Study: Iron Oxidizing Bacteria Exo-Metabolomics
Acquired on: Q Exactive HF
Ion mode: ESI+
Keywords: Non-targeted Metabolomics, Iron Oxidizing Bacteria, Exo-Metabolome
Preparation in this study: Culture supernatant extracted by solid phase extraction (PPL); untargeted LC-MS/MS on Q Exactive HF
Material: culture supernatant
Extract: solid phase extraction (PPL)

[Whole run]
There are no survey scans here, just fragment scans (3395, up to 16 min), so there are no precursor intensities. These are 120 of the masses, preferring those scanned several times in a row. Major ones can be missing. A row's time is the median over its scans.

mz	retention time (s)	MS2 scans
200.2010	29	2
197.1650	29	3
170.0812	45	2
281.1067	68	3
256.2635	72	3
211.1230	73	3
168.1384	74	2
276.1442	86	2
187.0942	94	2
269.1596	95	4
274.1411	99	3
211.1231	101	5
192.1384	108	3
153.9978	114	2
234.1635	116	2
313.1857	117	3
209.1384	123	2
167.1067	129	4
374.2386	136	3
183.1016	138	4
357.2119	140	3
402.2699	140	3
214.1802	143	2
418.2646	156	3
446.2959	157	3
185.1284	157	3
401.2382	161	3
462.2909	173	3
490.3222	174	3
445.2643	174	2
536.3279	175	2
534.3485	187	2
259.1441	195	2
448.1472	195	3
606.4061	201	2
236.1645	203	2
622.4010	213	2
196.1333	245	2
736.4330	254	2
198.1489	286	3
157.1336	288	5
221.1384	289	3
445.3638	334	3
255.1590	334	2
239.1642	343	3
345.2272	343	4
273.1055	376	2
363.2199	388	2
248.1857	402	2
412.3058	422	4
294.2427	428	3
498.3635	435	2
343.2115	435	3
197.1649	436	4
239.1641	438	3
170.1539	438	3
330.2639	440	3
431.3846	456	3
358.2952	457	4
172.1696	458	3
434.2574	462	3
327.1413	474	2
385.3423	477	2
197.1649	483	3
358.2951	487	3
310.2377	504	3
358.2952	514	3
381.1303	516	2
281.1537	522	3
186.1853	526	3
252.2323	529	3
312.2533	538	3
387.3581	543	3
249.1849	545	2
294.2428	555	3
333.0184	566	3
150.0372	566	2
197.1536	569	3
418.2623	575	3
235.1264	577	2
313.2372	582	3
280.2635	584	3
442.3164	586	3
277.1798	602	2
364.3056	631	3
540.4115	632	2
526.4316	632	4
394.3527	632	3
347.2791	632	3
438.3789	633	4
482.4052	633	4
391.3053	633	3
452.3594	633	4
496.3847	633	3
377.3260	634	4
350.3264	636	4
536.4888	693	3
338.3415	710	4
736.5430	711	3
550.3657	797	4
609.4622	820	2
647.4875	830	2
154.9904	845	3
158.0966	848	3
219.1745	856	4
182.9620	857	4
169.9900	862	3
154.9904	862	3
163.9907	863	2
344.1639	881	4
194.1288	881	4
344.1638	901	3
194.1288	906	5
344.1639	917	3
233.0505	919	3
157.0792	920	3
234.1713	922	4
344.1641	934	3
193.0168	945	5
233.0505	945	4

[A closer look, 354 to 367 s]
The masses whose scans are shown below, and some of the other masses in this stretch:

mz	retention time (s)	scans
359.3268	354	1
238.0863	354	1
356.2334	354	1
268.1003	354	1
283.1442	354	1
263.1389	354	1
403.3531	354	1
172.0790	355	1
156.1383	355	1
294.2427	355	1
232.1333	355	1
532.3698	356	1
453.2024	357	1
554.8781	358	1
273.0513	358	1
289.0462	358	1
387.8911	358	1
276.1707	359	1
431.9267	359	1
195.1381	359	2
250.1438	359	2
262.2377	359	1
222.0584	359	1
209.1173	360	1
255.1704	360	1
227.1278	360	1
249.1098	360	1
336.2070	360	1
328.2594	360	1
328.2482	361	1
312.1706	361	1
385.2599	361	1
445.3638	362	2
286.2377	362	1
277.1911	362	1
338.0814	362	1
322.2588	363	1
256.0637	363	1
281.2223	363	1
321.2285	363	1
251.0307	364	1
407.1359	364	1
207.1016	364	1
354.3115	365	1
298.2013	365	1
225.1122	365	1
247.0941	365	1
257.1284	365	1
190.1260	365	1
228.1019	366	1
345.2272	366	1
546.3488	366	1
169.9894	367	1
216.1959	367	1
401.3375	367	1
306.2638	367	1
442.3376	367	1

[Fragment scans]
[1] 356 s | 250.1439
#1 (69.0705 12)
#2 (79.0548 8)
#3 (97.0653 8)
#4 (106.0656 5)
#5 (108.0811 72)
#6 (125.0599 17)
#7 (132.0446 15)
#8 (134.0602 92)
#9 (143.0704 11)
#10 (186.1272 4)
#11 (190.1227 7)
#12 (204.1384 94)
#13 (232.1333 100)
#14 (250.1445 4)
The ion is C14H20NO3+.
Peak assignments:
- 250.1445 = precursor
- 232.1333 = C14H18NO2+
- 204.1384 = C13H18NO+
- 190.1227 = C12H16NO+
- 143.0704 = C7H11O3+
- 134.0602 = C8H8NO+
- 132.0446 = C8H6NO+
- 125.0599 = C7H9O2+
- 108.0811 = C7H10N+
- 106.0656 = C7H8N+
- 97.0653 = C6H9O+
- 79.0548 = C6H7+
- 69.0705 = C5H9+

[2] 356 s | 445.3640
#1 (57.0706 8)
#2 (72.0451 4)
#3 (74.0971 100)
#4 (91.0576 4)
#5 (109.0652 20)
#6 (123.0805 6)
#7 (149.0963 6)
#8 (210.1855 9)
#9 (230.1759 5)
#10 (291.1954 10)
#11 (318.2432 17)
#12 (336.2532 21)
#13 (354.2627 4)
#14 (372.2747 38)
Formula candidates: C24H49N2O5+ 0.52. If C24H49N2O5+: peaks explained: 372.2747 C20H38NO5+, 230.1759 C12H24NO3+, 210.1855 C13H24NO+, 149.0963 C10H13O+, 123.0805 C8H11O+, 109.0652 C7H9O+, 74.0971 C4H12N+, 72.0451 C3H6NO+, 57.0706 C4H9+. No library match.

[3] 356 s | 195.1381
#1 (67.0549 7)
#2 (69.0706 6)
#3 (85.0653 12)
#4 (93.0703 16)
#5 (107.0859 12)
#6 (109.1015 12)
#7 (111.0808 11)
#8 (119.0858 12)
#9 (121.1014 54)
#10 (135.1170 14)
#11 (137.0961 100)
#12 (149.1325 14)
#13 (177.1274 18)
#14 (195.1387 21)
The ion is C12H19O2+.
Peak assignments:
- 195.1387 = precursor
- 177.1274 = C12H17O+
- 149.1325 = C11H17+
- 137.0961 = C9H13O+
- 135.1170 = C10H15+
- 121.1014 = C9H13+
- 119.0858 = C9H11+
- 111.0808 = C7H11O+
- 109.1015 = C8H13+
- 107.0859 = C8H11+
- 93.0703 = C7H9+
- 85.0653 = C5H9O+
- 69.0706 = C5H9+
- 67.0549 = C5H7+

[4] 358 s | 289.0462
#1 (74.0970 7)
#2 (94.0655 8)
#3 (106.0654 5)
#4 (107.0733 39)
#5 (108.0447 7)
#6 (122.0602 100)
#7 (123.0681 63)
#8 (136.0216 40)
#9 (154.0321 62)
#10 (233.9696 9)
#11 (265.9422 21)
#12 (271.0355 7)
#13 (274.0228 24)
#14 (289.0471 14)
C14H13N2OS2+; most likely C14H12N2OS2 as [M+H]+. No structure assigned. Likely class: Benzothiazoles.
Peak assignments:
- 289.0471 = precursor
- 274.0228 = C13H10N2OS2+•
- 154.0321 = C7H8NOS+
- 136.0216 = C7H6NS+
- 123.0681 = C7H9NO+•
- 122.0602 = C7H8NO+
- 108.0447 = C6H6NO+
- 107.0733 = C7H9N+•
- 106.0654 = C7H8N+
- 94.0655 = C6H8N+

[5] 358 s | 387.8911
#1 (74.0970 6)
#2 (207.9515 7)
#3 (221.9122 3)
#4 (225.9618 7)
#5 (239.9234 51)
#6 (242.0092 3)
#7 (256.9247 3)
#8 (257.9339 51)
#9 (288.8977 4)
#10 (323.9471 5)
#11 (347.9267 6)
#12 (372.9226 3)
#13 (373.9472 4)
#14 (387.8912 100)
Likely inorganic or metal-containing ion.

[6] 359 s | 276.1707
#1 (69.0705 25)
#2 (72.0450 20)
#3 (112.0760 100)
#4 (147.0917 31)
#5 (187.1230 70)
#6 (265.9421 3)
Formula C15H21N3O2 ([M+H]+), rings plus double bonds: 7. No structure assigned.
Peak assignments:
- 187.1230 = C12H15N2+
- 147.0917 = C9H11N2+
- 112.0760 = C6H10NO+
- 72.0450 = C3H6NO+
- 69.0705 = C5H9+

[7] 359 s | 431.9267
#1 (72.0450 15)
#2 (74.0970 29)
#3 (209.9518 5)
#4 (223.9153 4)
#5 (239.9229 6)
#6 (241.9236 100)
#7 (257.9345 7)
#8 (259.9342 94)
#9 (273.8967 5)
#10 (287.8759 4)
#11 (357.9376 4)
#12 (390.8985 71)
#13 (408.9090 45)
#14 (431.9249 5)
Likely inorganic or metal-containing ion.

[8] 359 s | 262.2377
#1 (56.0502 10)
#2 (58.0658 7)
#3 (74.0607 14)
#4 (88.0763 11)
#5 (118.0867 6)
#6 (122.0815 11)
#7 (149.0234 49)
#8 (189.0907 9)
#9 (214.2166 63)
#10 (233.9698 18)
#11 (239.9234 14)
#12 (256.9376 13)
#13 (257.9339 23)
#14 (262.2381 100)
C14H32NO3+; most likely C14H31NO3 as [M+H]+. No structure assigned.

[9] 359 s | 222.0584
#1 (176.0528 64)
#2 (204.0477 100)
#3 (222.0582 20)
C11H12NO2S+; most likely C11H11NO2S as [M+H]+. No structure assigned.
Peak assignments:
- 222.0582 = precursor
- 204.0477 = C11H10NOS+
- 176.0528 = C10H10NS+

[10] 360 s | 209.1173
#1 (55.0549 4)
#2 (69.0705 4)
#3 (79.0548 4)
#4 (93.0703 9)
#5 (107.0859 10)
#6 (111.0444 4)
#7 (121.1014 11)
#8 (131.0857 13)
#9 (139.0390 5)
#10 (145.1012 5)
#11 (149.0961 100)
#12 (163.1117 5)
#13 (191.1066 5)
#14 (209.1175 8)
The ion is C12H17O3+.
Peak assignments:
- 209.1175 = precursor
- 191.1066 = C12H15O2+
- 163.1117 = C11H15O+
- 149.0961 = C10H13O+
- 145.1012 = C11H13+
- 139.0390 = C7H7O3+
- 131.0857 = C10H11+
- 121.1014 = C9H13+
- 111.0444 = C6H7O2+
- 107.0859 = C8H11+
- 93.0703 = C7H9+
- 79.0548 = C6H7+
- 55.0549 = C4H7+

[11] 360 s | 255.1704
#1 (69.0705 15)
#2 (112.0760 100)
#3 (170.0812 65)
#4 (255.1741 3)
Ion formula probably C13H23N2O3+.
Peak assignments:
- 255.1741 = precursor
- 170.0812 = C8H12NO3+
- 112.0760 = C6H10NO+
- 69.0705 = C5H9+
Possible structures for C13H22N2O3 [M+H]+ (probability):
- 16% O=C(COC(=O)N1CCCCC1)N1CCCCC1 (in silico)
- 84% something else

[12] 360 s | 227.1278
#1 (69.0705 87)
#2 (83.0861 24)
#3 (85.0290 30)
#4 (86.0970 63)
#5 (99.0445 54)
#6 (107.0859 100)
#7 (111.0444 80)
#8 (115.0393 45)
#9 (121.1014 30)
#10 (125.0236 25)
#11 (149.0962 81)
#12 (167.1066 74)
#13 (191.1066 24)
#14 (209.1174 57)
Mass differences fit H2O to 209.1174, 2 H2O to 191.1066, C2H4O2 to 167.1066. Low-mass fragments fit 149.0962 C10H13O+, 125.0236 C6H5O3+, 121.1014 C9H13+, 115.0393 C5H7O3+, 111.0444 C6H7O2+, 107.0859 C8H11+, 99.0445 C5H7O2+, 86.0970 C5H12N+, 85.0290 C4H5O2+, 83.0861 C6H11+, 69.0705 C5H9+. Possible markers: 86.0970 (leucine or isoleucine immonium). No confident formula. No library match.

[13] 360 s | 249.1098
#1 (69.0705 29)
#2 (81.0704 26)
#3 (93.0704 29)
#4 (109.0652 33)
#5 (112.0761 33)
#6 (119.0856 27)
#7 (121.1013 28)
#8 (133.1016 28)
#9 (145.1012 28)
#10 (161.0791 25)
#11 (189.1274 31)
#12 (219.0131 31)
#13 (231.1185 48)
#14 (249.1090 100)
C12H18NaO4+; most likely C12H18O4 as [M+Na]+. No structure assigned. This ion alone may not settle the call.
Peak assignments:
- 249.1090 = precursor
- 145.1012 = C11H13+
- 133.1016 = C10H13+
- 121.1013 = C9H13+
- 119.0856 = C9H11+
- 109.0652 = C7H9O+
- 93.0704 = C7H9+
- 81.0704 = C6H9+
- 69.0705 = C5H9+

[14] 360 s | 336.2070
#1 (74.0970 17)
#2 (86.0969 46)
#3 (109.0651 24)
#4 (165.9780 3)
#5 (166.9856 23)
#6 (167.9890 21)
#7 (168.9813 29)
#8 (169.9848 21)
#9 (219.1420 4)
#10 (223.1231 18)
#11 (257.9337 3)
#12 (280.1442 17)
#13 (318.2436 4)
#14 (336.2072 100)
Ion formula probably C21H26N3O+.

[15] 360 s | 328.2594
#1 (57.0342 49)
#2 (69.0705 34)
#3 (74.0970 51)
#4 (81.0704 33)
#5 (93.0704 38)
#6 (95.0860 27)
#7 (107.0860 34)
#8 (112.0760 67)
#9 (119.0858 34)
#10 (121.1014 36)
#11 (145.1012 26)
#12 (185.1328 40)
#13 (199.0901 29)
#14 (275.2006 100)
Low-mass fragments fit 121.1014 C9H13+, 119.0858 C9H11+, 112.0760 C6H10NO+, 107.0860 C8H11+, 95.0860 C7H11+, 93.0704 C7H9+, 81.0704 C6H9+, 74.0970 C4H12N+, 69.0705 C5H9+. Formula candidates: C17H34N3O3+ 0.43. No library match.

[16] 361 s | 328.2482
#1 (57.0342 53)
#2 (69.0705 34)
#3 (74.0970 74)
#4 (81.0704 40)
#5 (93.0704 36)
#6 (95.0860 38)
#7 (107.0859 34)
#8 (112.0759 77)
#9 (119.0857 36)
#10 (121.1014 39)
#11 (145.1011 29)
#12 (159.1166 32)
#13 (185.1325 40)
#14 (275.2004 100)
The ion is C18H34NO4+.
Peak assignments:
- 275.2004 = C18H27O2+
- 159.1166 = C12H15+
- 145.1011 = C11H13+
- 121.1014 = C9H13+
- 119.0857 = C9H11+
- 107.0859 = C8H11+
- 95.0860 = C7H11+
- 93.0704 = C7H9+
- 81.0704 = C6H9+
- 69.0705 = C5H9+
- 57.0342 = C3H5O+

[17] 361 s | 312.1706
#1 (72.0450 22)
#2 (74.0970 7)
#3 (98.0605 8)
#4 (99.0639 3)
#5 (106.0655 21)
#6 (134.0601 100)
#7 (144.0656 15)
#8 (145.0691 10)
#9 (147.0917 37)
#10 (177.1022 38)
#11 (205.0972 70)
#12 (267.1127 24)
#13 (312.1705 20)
The ion is C18H22N3O2+.
Peak assignments:
- 312.1705 = precursor
- 267.1127 = C16H15N2O2+
- 205.0972 = C11H13N2O2+
- 177.1022 = C10H13N2O+
- 147.0917 = C9H11N2+
- 134.0601 = C8H8NO+
- 106.0655 = C7H8N+
- 98.0605 = C5H8NO+
- 74.0970 = C4H12N+
- 72.0450 = C3H6NO+

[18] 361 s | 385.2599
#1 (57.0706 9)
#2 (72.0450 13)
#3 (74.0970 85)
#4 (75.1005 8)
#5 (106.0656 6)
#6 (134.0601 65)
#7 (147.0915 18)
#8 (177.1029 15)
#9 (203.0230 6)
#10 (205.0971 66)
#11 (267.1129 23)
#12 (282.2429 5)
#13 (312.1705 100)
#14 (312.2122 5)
Low-mass fragments fit 134.0601 C8H8NO+, 106.0656 C7H8N+, 74.0970 C4H12N+, 72.0450 C3H6NO+. No confident formula. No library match.

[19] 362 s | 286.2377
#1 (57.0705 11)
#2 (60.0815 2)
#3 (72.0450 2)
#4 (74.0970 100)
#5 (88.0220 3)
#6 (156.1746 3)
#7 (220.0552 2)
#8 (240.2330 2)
C16H32NO3+; most likely C16H31NO3 as [M+H]+. No structure assigned.
Peak assignments:
- 74.0970 = C4H12N+
- 57.0705 = C4H9+
Possible structures for C16H31NO3 [M+H]+ (probability):
- 6% CC(C)CNC(=O)CCCCCCCCCCC(=O)O (in silico)
- 4% 12-(diethylamino)-12-oxododecanoic acid, CCN(CC)C(=O)CCCCCCCCCCC(=O)O
- 90% something else

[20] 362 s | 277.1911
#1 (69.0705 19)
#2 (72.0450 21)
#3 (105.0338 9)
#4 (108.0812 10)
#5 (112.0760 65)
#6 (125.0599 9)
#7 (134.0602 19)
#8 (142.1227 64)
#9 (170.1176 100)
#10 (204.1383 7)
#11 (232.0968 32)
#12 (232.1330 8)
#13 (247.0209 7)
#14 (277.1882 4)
C16H25N2O2+; most likely C16H24N2O2 as [M+H]+. No structure assigned. Likely class: Benzene and substituted derivatives.
Peak assignments:
- 232.1330 = C14H18NO2+
- 204.1383 = C13H18NO+
- 170.1176 = C9H16NO2+
- 142.1227 = C8H16NO+
- 134.0602 = C8H8NO+
- 125.0599 = C7H9O2+
- 112.0760 = C6H10NO+
- 108.0812 = C7H10N+
- 105.0338 = C7H5O+
- 72.0450 = C3H6NO+
- 69.0705 = C5H9+
Possible structures for C16H24N2O2 [M+H]+ (probability):
- 10% N',N'-dimethyl-N-(4-methylphenyl)heptanediamide, Cc1ccc(NC(=O)CCCCCC(=O)N(C)C)cc1
- 7% N,N,N'-trimethyl-N'-phenylheptanediamide, CN(C)C(=O)CCCCCC(=O)N(C)c1ccccc1
- 83% something else

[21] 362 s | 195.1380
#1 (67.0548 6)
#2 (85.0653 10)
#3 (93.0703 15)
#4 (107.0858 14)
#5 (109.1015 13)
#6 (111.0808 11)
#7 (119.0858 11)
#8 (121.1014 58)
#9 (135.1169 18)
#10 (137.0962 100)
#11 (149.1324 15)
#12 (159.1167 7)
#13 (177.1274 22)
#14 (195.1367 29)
The ion is C12H19O2+.
Peak assignments:
- 195.1367 = precursor
- 177.1274 = C12H17O+
- 159.1167 = C12H15+
- 149.1324 = C11H17+
- 137.0962 = C9H13O+
- 135.1169 = C10H15+
- 121.1014 = C9H13+
- 119.0858 = C9H11+
- 111.0808 = C7H11O+
- 109.1015 = C8H13+
- 107.0858 = C8H11+
- 93.0703 = C7H9+
- 85.0653 = C5H9O+
- 67.0548 = C5H7+

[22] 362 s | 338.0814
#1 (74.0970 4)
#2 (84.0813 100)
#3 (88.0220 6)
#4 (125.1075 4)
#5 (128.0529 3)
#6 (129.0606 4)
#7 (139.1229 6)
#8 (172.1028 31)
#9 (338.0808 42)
Low-mass fragments fit 84.0813 C5H10N+. Possible markers: 84.0813 (lysine or pipecolate immonium). No confident formula. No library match.

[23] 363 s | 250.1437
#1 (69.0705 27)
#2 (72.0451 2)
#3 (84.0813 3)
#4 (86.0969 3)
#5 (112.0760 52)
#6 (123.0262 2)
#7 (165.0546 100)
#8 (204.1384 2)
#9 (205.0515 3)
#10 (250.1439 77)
The ion is C14H20NO3+. Likely class: Piperidines.
Peak assignments:
- 250.1439 = precursor
- 165.0546 = C9H9O3+
- 112.0760 = C6H10NO+
- 69.0705 = C5H9+

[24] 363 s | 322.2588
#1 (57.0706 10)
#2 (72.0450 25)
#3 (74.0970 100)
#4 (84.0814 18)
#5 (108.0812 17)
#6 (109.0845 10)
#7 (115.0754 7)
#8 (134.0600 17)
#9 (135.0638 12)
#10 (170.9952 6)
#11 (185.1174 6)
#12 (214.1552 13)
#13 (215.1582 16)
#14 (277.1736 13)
Ion formula probably C16H36NO5+.
Peak assignments:
- 115.0754 = C6H11O2+
- 108.0812 = C7H10N+
- 84.0814 = C5H10N+
- 74.0970 = C4H12N+
- 72.0450 = C3H6NO+
- 57.0706 = C4H9+

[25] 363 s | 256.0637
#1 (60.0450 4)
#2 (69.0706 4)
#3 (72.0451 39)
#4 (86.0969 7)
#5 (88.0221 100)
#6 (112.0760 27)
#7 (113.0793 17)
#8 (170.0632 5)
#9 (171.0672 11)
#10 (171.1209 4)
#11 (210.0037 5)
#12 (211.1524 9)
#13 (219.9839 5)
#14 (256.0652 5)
Ion formula probably C11H14NO4S+. This spectrum alone may not be enough to confirm it.
Peak assignments:
- 256.0652 = precursor
- 170.0632 = C8H12NOS+
- 112.0760 = C6H10NO+
- 88.0221 = C3H6NS+
- 72.0451 = C3H6NO+
- 69.0706 = C5H9+

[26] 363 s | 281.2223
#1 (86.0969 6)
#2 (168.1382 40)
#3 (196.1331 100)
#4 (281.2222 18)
C16H29N2O2+; most likely C16H28N2O2 as [M+H]+. No structure assigned.
Peak assignments:
- 281.2222 = precursor
- 196.1331 = C11H18NO2+
- 168.1382 = C10H18NO+
- 86.0969 = C5H12N+
Possible structures for C16H28N2O2 [M+H]+ (probability):
- 49% 1,6-di(piperidin-1-yl)hexane-1,6-dione, O=C(CCCCC(=O)N1CCCCC1)N1CCCCC1
- 13% 3-methyl-1,5-di(piperidin-1-yl)pentane-1,5-dione, CC(CC(=O)N1CCCCC1)CC(=O)N1CCCCC1
- 38% something else

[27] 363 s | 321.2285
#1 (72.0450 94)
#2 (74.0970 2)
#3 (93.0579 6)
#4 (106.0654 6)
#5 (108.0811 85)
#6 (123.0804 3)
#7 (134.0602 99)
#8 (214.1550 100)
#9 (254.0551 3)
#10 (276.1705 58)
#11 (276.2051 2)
Mass differences fit C2H7N to 276.1705. Low-mass fragments fit 134.0602 C8H8NO+, 108.0811 C7H10N+, 106.0654 C7H8N+, 72.0450 C3H6NO+. No confident formula. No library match.

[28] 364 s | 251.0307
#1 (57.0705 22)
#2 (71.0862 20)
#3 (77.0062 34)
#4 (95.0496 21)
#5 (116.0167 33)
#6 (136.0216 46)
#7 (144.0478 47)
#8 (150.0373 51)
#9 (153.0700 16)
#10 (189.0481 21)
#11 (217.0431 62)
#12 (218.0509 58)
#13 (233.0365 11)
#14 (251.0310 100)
The ion is C11H11N2OS2+. Likely class: Benzothiazoles.
Peak assignments:
- 251.0310 = precursor
- 218.0509 = C11H10N2OS+•
- 217.0431 = C11H9N2OS+
- 189.0481 = C10H9N2S+
- 150.0373 = C8H8NS+
- 136.0216 = C7H6NS+
- 116.0167 = C4H6NOS+
- 95.0496 = C6H7O+
- 77.0062 = C2H5OS+

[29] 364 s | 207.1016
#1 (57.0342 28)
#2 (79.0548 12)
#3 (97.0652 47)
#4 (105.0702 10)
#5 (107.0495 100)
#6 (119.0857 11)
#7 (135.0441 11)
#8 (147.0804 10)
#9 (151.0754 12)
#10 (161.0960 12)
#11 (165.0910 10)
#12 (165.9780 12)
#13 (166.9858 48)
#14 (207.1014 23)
The ion is C12H15O3+.
Peak assignments:
- 207.1014 = precursor
- 165.0910 = C10H13O2+
- 161.0960 = C11H13O+
- 151.0754 = C9H11O2+
- 147.0804 = C10H11O+
- 135.0441 = C8H7O2+
- 119.0857 = C9H11+
- 107.0495 = C7H7O+
- 105.0702 = C8H9+
- 97.0652 = C6H9O+
- 79.0548 = C6H7+
- 57.0342 = C3H5O+

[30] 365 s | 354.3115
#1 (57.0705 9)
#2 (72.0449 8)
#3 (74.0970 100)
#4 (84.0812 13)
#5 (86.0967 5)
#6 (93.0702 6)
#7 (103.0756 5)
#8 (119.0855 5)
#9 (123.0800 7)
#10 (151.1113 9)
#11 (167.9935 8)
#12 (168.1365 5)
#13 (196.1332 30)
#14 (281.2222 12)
Low-mass fragments fit 119.0855 C9H11+, 93.0702 C7H9+, 86.0967 C5H12N+, 84.0812 C5H10N+, 74.0970 C4H12N+, 72.0449 C3H6NO+, 57.0705 C4H9+. No confident formula. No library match.

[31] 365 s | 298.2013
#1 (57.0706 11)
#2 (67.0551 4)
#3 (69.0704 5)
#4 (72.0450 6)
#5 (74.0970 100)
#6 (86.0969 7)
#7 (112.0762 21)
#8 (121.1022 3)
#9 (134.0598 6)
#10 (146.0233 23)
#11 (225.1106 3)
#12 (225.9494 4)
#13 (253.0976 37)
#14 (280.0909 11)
The ion is C16H28NO4+.
Peak assignments:
- 134.0598 = C8H8NO+
- 112.0762 = C6H10NO+
- 86.0969 = C5H12N+
- 74.0970 = C4H12N+
- 72.0450 = C3H6NO+
- 69.0704 = C5H9+
- 57.0706 = C4H9+

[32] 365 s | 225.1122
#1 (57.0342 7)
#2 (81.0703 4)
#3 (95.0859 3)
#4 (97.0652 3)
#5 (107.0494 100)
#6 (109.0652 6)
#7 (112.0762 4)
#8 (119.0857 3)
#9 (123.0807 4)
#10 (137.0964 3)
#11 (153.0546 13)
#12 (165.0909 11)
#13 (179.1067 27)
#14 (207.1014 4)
C12H17O4+; most likely C12H16O4 as [M+H]+. No structure assigned.
Peak assignments:
- 207.1014 = C12H15O3+
- 179.1067 = C11H15O2+
- 165.0909 = C10H13O2+
- 153.0546 = C8H9O3+
- 109.0652 = C7H9O+
- 107.0494 = C7H7O+
- 81.0703 = C6H9+
- 57.0342 = C3H5O+

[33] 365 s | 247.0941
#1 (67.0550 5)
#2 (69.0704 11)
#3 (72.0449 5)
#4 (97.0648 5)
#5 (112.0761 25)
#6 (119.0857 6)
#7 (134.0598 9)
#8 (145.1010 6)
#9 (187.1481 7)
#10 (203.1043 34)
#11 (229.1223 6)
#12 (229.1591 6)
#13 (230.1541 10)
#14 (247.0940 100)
Comes out with scan 32, and together they fit one molecule, C12H16O4, as [M+H]+ there and [M+Na]+ here. Going by this scan only: Mass differences fit CO2 to 203.1043. Low-mass fragments fit 119.0857 C9H11+, 112.0761 C6H10NO+, 97.0648 C6H9O+, 72.0449 C3H6NO+, 69.0704 C5H9+. No confident formula. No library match.

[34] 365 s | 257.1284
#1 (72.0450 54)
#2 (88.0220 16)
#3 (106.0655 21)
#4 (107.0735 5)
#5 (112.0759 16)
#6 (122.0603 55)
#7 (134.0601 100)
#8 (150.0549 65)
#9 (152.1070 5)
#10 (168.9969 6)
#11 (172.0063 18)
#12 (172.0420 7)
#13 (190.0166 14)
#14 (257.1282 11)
The ion is C15H17N2O2+.
Peak assignments:
- 257.1282 = precursor
- 152.1070 = C9H14NO+
- 150.0549 = C8H8NO2+
- 134.0601 = C8H8NO+
- 122.0603 = C7H8NO+
- 112.0759 = C6H10NO+
- 106.0655 = C7H8N+
- 72.0450 = C3H6NO+

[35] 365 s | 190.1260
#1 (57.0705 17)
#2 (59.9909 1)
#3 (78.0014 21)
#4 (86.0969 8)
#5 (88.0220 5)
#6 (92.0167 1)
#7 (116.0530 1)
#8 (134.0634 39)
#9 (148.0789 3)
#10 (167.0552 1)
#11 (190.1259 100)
C9H20NOS+; most likely C9H19NOS as [M+H]+. No structure assigned.
Peak assignments:
- 190.1259 = precursor
- 148.0789 = C6H14NOS+
- 134.0634 = C5H12NOS+
- 88.0220 = C3H6NS+
- 86.0969 = C5H12N+
- 78.0014 = CH4NOS+
- 57.0705 = C4H9+

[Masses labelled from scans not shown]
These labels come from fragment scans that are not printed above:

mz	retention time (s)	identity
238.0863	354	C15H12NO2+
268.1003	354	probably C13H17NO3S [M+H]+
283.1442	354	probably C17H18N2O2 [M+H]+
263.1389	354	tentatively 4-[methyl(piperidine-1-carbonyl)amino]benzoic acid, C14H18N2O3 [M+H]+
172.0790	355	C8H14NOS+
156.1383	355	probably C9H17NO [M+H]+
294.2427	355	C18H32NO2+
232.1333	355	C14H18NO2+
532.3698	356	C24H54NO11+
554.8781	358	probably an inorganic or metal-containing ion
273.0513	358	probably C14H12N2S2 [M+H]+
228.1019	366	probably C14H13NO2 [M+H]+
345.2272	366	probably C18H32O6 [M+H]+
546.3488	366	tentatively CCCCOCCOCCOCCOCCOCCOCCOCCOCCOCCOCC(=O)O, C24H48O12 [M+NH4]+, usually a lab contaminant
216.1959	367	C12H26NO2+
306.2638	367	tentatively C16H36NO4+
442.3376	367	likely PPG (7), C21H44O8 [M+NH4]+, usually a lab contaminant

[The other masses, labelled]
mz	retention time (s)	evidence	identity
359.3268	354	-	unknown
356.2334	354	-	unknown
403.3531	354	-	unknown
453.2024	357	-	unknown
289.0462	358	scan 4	probably C14H12N2OS2 [M+H]+
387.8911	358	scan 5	probably an inorganic or metal-containing ion
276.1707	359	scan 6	probably C15H21N3O2 [M+H]+
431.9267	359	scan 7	probably an inorganic or metal-containing ion
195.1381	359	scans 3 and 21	C12H19O2+
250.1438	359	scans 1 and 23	C14H20NO3+
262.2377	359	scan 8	probably C14H31NO3 [M+H]+
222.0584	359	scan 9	probably C11H11NO2S [M+H]+
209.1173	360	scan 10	C12H17O3+
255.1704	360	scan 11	tentatively C13H23N2O3+
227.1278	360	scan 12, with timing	probably [M+H]+ of the molecule that gives 249.1098 (C12H18O4)
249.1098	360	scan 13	probably C12H18O4 [M+Na]+
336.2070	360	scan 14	tentatively C21H26N3O+
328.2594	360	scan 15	unknown
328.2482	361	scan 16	C18H34NO4+
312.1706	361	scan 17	C18H22N3O2+
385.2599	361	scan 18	unknown
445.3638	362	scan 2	unknown
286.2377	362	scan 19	probably C16H31NO3 [M+H]+
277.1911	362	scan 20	probably C16H24N2O2 [M+H]+
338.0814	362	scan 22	unknown
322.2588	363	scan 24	tentatively C16H36NO5+
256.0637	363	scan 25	tentatively C11H14NO4S+
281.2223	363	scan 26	probably C16H28N2O2 [M+H]+
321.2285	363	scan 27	unknown
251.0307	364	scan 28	C11H11N2OS2+
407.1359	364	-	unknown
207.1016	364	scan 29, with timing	probably [M+H-H2O]+ of the molecule that gives 225.1122 (C12H16O4)
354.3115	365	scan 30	unknown
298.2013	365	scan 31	C16H28NO4+
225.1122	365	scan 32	probably C12H16O4 [M+H]+
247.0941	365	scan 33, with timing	probably [M+Na]+ of the molecule that gives 225.1122 (C12H16O4)
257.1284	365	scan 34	C15H17N2O2+
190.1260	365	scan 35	probably C9H19NOS [M+H]+
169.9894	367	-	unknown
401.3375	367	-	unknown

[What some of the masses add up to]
- At 360 s, 2 masses probably come from one molecule, C12H18O4: 249.1098 [M+Na]+ and 227.1278 [M+H]+.
- At 365 s, 3 masses probably come from one molecule, C12H16O4: 225.1122 [M+H]+, 247.0941 [M+Na]+ and 207.1016 [M+H-H2O]+.